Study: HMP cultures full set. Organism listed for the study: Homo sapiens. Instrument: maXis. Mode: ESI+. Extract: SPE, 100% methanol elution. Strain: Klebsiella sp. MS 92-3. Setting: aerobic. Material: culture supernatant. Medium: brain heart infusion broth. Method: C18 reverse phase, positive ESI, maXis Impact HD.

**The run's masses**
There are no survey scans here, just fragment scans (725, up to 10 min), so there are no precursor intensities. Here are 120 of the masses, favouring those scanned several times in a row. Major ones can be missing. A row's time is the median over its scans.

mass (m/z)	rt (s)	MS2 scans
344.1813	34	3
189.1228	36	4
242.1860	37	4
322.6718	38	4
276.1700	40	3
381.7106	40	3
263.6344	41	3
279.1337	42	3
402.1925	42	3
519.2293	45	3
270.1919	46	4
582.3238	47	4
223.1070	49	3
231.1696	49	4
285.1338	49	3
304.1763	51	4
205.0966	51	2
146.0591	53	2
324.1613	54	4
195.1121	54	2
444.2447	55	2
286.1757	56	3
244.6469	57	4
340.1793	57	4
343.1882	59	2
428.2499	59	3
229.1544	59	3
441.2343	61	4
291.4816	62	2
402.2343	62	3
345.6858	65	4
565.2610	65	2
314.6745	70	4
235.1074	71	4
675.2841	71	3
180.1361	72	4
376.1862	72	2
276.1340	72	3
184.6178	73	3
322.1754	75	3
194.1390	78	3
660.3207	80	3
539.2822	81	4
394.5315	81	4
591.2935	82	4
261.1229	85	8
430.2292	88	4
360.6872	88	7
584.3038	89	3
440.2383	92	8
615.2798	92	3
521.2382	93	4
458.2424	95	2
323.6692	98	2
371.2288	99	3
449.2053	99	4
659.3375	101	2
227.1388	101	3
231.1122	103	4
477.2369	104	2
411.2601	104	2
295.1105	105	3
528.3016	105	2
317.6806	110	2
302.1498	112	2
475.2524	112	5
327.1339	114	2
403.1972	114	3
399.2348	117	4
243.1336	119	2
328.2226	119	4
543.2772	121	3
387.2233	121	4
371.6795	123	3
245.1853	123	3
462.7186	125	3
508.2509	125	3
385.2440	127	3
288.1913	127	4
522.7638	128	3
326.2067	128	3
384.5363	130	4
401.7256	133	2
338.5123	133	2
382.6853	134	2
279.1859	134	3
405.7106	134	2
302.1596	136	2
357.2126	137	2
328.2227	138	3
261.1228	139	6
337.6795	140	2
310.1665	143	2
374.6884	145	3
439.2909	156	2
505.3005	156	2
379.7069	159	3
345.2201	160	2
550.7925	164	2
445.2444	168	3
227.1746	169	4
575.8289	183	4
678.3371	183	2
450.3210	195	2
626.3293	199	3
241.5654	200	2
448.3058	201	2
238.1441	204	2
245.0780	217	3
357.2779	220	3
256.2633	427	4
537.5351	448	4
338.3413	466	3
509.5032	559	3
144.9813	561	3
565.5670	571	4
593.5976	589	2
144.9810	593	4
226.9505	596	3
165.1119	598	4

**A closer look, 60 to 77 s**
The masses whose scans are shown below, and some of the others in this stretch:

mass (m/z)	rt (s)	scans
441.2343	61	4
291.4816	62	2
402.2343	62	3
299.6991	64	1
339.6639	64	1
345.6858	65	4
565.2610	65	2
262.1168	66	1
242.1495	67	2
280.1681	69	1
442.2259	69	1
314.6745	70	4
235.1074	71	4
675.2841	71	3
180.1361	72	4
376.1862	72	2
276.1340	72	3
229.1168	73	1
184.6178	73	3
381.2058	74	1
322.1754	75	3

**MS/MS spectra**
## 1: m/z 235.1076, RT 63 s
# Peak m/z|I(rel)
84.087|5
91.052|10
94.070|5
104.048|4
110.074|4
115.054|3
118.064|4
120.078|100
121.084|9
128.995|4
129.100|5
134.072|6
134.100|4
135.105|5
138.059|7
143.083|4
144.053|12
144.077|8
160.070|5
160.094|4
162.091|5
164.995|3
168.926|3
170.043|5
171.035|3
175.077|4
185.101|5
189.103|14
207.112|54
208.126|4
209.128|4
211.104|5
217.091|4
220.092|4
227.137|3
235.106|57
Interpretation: [M+H]+ of C12H14N2O3; a weak lead is CYCLO(-PHE-SER), O=C1NC(Cc2ccccc2)C(=O)NC1CO or something close to it. Estimated probability 0.70. Class: Carboxylic acids and derivatives.
Annotated peaks: 235.106 C12H15N2O3+ precursor; 207.112 C11H15N2O2+; 162.091 C10H12NO+; 120.078 C8H10N+; 118.064 C8H8N+; 104.048 C7H6N+; 91.052 C7H7+

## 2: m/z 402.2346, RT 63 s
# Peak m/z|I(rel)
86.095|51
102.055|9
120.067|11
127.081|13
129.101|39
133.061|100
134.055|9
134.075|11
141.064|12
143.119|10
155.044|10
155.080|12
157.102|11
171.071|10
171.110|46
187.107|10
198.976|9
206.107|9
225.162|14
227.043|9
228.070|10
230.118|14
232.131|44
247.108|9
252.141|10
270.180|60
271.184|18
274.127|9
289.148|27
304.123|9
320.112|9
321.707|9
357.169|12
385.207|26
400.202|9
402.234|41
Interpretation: Tentative composition C17H32N5O6+. Estimated probability 0.69.
Annotated peaks: 402.234 C17H32N5O6+ precursor; 385.207 C17H29N4O6+; 304.123 C10H18N5O6+; 289.148 C11H21N4O5+; 274.127 C12H20NO6+; 270.180 C13H24N3O3+; 252.141 C10H22NO6+; 232.131 C14H18NO2+; 228.070 C7H10N5O4+; 187.107 C8H15N2O3+; 155.080 C7H11N2O2+; 155.044 C6H7N2O3+; 141.064 C6H9N2O2+; 134.055 C3H8N3O3+; 133.061 C7H7N3+•; 129.101 C6H13N2O+; 120.067 C7H8N2+•; 102.055 C4H8NO2+; 86.095 C5H12N+

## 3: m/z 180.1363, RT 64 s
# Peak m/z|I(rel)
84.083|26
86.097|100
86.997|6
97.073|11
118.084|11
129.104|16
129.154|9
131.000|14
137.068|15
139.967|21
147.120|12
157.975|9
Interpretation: Fragments with one fitting formula: 86.097 C5H12N+. Often a marker: 86.097 (leucine or isoleucine immonium); isomers are possible. No confident formula. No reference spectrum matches.

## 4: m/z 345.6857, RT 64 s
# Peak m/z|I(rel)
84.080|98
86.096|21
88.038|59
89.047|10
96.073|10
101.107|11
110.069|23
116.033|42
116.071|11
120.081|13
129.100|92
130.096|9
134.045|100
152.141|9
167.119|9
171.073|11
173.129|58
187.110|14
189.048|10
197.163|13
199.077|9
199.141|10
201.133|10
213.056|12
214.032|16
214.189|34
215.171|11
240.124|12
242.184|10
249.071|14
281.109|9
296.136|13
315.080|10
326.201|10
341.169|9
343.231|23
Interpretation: Fragments with one fitting formula: 120.081 C8H10N+, 116.033 C4H6NO3+, 101.107 C5H13N2+, 88.038 C3H6NO2+, 86.096 C5H12N+, 84.080 C5H10N+. Often a marker: 86.096 (leucine or isoleucine immonium), 84.080 (lysine or pipecolate immonium); isomers are possible. No confident formula. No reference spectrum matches.

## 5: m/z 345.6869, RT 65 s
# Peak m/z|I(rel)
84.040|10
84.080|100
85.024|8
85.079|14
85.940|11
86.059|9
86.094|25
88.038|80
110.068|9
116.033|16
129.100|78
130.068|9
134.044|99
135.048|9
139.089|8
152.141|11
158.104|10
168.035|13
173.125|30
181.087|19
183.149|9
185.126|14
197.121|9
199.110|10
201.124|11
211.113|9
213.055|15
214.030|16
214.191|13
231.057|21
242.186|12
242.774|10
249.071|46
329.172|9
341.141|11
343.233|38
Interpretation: Fragments with one fitting formula: 116.033 C4H6NO3+, 88.038 C3H6NO2+, 86.059 C4H8NO+, 84.080 C5H10N+. Often a marker: 84.080 (lysine or pipecolate immonium); isomers are possible. No confident formula. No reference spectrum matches.

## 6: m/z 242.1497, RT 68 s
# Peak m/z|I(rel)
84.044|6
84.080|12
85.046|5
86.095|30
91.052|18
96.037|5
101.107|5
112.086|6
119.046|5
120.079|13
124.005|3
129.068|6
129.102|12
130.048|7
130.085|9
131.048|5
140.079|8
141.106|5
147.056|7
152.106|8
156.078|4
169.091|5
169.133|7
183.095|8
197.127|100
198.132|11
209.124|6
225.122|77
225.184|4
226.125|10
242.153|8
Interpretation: [M+H]+ of C11H19N3O3; a weak lead is CC(C)CC1NC(=O)C(CCC(N)=O)NC1=O or something close to it. Estimated probability 0.65. Class: Carboxylic acids and derivatives.
Annotated peaks: 225.122 C11H17N2O3+; 197.127 C10H17N2O2+; 169.133 C9H17N2O+; 152.106 C9H14NO+; 131.048 C9H7O+; 130.085 C6H12NO2+; 130.048 C5H8NO3+; 129.102 C6H13N2O+; 129.068 C10H9+; 120.079 C8H10N+; 112.086 C5H10N3+; 101.107 C5H13N2+; 91.052 C7H7+; 86.095 C5H12N+; 84.080 C5H10N+; 84.044 C4H6NO+

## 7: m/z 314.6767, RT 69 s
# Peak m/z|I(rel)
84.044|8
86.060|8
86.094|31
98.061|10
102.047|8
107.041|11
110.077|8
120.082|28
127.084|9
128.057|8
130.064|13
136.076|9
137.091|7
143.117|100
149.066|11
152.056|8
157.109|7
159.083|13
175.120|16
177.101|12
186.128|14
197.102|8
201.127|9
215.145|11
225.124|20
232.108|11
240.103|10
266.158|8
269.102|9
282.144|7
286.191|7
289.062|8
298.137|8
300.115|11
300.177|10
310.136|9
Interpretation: Fragments with one fitting formula: 86.060 C4H8NO+, 84.044 C4H6NO+. No confident formula. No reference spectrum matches.

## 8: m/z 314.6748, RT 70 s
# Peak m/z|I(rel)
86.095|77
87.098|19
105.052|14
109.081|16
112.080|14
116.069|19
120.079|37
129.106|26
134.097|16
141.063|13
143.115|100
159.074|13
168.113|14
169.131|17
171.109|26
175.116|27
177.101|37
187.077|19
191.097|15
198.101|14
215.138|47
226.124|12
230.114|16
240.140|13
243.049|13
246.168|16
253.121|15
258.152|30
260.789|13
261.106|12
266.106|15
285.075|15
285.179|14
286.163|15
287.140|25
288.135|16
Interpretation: Fragments with one fitting formula: 86.095 C5H12N+. Often a marker: 86.095 (leucine or isoleucine immonium); isomers are possible. No confident formula. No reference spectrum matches.

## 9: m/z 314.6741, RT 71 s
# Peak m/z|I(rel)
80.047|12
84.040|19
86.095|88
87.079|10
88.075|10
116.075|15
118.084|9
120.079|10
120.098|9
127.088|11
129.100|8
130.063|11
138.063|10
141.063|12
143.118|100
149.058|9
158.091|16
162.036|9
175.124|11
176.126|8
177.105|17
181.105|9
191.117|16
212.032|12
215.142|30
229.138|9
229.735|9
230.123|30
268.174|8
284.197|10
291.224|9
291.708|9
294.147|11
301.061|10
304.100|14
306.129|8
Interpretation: Fragments with one fitting formula: 88.075 C4H10NO+, 86.095 C5H12N+. Often a marker: 86.095 (leucine or isoleucine immonium); isomers are possible. No confident formula. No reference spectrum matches.

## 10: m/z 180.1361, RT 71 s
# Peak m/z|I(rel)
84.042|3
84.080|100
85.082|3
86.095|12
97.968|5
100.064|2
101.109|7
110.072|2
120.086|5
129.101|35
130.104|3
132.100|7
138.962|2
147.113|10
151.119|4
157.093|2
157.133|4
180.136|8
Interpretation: Fragments with one fitting formula: 86.095 C5H12N+, 84.080 C5H10N+. Often a marker: 84.080 (lysine or pipecolate immonium); isomers are possible. No confident formula. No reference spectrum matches.

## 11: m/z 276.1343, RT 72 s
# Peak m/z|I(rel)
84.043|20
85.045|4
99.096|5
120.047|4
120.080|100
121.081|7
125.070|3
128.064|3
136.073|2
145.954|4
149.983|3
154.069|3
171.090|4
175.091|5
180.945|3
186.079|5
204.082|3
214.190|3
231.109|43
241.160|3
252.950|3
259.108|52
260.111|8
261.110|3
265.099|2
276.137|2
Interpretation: Likely formula C14H17N3O3 ([M+H]+, ion C14H18N3O3+). This scan alone may not settle the call. Estimated probability 0.87.
Annotated peaks: 120.080 C8H10N+; 84.043 C4H6NO+

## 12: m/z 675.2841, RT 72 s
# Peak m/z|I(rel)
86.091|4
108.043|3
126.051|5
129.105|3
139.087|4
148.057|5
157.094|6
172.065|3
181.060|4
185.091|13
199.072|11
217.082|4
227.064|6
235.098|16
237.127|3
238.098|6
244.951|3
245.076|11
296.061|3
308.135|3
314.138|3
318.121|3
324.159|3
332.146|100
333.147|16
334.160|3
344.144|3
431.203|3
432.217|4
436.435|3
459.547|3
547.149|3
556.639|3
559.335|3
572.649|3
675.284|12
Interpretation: Likely formula C27H42N6O14 ([M+H]+, ion C27H43N6O14+). Estimated probability 0.88. Class: Polypeptides.
Possible structures for C27H42N6O14 [M+H]+ (probability): CC(C)C(NC(=O)C(CC(=O)O)NC(=O)C(N)CCC(=O)O)C(=O)N1CCCC1C(=O)NC(CO)C(=O)NC(CCC(=O)O)C(=O)O (in silico) 11%; CC(C)C(NC(=O)C(CCC(=O)O)NC(=O)C(N)CC(=O)O)C(=O)N1CCCC1C(=O)NC(CO)C(=O)NC(CCC(=O)O)C(=O)O (in silico) 4%; not listed 85%
Annotated peaks: 675.284 C27H43N6O14+ precursor; 235.098 C16H13NO+•; 185.091 C8H13N2O3+; 181.060 C8H9N2O3+

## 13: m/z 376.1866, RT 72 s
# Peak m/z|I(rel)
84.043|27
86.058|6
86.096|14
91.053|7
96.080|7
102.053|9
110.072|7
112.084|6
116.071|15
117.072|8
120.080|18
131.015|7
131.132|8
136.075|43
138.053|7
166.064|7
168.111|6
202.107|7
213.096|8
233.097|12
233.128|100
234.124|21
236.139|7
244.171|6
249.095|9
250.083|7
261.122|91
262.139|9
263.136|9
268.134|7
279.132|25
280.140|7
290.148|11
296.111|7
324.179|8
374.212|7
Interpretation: Likely formula C19H25N3O5 ([M+H]+, ion C19H26N3O5+). Estimated probability 0.82.
Possible structures for C19H25N3O5 [M+H]+ (probability): Pro-Tyr-Pro, O=C(NC(Cc1ccc(O)cc1)C(=O)N1CCCC1C(=O)O)C1CCCN1 20%; O=C(NC(Cc1cccc(O)c1)C(=O)N1CCCC1C(=O)O)C1CCCN1 (in silico) 4%; O=C(NC(Cc1ccccc1)C(=O)N1CCCC1C(=O)O)C1CC(O)CN1 (in silico) 3%; not listed 73%
Annotated peaks: 290.148 C15H20N3O3+; 280.140 C17H18N3O+; 279.132 C14H19N2O4+; 263.136 C14H19N2O3+; 262.139 C10H20N3O5+; 261.122 C14H17N2O3+; 250.083 C16H12NO2+; 234.124 C17H16N+; 233.128 C13H17N2O2+; 202.107 C9H16NO4+; 168.111 C8H14N3O+; 166.064 C12H8N+; 138.053 C7H8NO2+; 136.075 C8H10NO+; 120.080 C8H10N+; 116.071 C5H10NO2+; 96.080 C6H10N+; 91.053 C7H7+; 86.096 C5H12N+; 84.043 C4H6NO+

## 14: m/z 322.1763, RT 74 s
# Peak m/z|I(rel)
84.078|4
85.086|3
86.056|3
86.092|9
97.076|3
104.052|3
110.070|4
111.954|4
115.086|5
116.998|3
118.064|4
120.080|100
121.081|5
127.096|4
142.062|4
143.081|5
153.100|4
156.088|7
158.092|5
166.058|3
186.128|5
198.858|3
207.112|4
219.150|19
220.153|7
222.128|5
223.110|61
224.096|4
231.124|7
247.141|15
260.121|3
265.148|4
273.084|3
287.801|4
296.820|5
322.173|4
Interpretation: [M+H]+ of C16H23N3O4; probably Val-Phe-Gly, CC(C)C(N)C(=O)NC(Cc1ccccc1)C(=O)NCC(=O)O or a near isomer. Estimated probability 0.74. Class: Polypeptides.
Annotated peaks: 322.173 C16H24N3O4+ precursor; 247.141 C14H19N2O2+; 223.110 C14H13N3+•; 207.112 C11H15N2O2+; 158.092 C6H12N3O2+; 143.081 C6H11N2O2+; 120.080 C8H10N+; 118.064 C8H8N+; 115.086 C5H11N2O+

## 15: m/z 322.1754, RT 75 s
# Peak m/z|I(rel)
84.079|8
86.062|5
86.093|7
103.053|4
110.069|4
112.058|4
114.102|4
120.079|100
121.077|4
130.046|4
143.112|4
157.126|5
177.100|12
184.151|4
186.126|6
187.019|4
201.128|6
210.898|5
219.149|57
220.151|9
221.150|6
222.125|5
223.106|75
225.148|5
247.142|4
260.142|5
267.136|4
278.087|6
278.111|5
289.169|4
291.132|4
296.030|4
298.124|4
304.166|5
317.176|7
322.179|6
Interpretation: [M+H]+ of C16H23N3O4; probably Val-Phe-Gly, CC(C)C(N)C(=O)NC(Cc1ccccc1)C(=O)NCC(=O)O or a near isomer. Estimated probability 0.75. Class: Polypeptides.
Annotated peaks: 291.132 C15H19N2O4+; 278.111 C13H16N3O4+; 225.148 C13H21O3+; 223.106 C11H15N2O3+; 186.126 C13H16N+; 177.100 C10H13N2O+; 120.079 C8H10N+; 114.102 C5H12N3+; 84.079 C5H10N+

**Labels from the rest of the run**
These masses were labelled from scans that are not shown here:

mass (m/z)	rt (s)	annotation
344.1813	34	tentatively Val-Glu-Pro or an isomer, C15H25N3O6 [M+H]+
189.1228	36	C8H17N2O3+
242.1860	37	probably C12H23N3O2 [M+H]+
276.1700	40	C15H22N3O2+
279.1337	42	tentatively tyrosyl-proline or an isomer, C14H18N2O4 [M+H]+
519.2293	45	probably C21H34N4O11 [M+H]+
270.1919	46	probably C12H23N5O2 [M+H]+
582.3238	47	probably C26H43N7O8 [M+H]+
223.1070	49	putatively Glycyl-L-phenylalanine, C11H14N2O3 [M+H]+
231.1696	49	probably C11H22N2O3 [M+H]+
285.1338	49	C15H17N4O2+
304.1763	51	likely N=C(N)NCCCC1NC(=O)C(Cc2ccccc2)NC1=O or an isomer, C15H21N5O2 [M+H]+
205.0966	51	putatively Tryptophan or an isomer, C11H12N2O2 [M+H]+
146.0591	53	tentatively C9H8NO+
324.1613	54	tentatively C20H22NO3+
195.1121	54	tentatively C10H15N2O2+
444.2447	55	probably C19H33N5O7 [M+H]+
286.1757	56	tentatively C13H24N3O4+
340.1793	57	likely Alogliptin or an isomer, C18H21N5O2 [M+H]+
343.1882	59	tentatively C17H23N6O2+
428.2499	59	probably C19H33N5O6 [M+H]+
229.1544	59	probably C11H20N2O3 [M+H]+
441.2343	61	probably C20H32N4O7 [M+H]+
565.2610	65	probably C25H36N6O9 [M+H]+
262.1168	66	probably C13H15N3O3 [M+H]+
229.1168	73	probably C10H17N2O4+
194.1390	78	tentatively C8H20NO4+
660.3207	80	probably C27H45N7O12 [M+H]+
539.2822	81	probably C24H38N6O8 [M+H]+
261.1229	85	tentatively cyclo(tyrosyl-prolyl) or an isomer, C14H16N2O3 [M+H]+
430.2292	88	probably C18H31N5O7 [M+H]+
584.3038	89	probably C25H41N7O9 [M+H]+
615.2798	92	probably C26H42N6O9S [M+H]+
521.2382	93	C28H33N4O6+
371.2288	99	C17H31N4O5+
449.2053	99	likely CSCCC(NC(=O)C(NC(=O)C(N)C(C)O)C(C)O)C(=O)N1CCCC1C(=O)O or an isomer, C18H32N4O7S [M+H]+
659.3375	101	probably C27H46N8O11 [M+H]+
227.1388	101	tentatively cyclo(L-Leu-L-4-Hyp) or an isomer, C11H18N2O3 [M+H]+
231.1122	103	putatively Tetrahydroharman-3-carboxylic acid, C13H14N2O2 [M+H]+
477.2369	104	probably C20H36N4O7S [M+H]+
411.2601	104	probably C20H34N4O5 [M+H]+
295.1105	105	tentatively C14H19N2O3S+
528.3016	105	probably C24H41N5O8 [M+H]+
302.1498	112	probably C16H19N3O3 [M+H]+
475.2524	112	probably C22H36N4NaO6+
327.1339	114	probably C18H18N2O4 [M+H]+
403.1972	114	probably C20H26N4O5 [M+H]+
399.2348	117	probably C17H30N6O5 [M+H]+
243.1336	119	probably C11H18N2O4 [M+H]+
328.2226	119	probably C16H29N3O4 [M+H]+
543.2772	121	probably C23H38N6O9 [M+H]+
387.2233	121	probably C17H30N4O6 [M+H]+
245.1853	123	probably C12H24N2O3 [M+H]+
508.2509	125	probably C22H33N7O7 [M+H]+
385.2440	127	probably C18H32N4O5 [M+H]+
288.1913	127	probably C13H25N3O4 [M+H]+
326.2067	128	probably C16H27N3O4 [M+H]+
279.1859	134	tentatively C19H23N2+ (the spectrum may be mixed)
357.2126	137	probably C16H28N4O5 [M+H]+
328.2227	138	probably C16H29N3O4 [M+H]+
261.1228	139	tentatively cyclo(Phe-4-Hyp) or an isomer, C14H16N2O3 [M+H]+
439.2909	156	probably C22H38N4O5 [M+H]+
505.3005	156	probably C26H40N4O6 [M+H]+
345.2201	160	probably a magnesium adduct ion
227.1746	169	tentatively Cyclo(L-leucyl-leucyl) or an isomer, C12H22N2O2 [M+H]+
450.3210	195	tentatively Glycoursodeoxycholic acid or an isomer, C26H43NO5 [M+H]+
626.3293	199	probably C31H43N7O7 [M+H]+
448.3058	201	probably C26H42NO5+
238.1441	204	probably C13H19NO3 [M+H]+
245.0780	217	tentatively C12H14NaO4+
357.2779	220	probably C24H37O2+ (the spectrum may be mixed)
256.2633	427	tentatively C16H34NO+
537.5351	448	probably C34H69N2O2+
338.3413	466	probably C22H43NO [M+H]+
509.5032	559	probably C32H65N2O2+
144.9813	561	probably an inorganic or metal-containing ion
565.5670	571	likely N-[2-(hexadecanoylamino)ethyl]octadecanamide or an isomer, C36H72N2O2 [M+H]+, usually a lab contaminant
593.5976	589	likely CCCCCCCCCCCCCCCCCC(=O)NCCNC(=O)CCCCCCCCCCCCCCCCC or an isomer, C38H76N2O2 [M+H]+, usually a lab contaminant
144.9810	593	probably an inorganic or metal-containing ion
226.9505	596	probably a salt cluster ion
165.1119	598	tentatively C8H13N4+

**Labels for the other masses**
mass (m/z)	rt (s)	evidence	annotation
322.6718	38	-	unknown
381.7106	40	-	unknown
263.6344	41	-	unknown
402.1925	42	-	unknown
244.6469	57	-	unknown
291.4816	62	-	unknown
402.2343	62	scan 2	tentatively C17H32N5O6+
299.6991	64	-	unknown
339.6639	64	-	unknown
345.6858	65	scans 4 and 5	unknown
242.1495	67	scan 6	tentatively CC(C)CC1NC(=O)C(CCC(N)=O)NC1=O or an isomer, C11H19N3O3 [M+H]+
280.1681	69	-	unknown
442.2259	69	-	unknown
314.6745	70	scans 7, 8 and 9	unknown
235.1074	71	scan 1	tentatively CYCLO(-PHE-SER) or an isomer, C12H14N2O3 [M+H]+
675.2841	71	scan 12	probably C27H42N6O14 [M+H]+
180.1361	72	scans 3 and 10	unknown
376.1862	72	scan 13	probably C19H25N3O5 [M+H]+
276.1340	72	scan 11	probably C14H17N3O3 [M+H]+
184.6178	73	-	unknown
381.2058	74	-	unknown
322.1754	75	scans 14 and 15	likely Val-Phe-Gly or an isomer, C16H23N3O4 [M+H]+
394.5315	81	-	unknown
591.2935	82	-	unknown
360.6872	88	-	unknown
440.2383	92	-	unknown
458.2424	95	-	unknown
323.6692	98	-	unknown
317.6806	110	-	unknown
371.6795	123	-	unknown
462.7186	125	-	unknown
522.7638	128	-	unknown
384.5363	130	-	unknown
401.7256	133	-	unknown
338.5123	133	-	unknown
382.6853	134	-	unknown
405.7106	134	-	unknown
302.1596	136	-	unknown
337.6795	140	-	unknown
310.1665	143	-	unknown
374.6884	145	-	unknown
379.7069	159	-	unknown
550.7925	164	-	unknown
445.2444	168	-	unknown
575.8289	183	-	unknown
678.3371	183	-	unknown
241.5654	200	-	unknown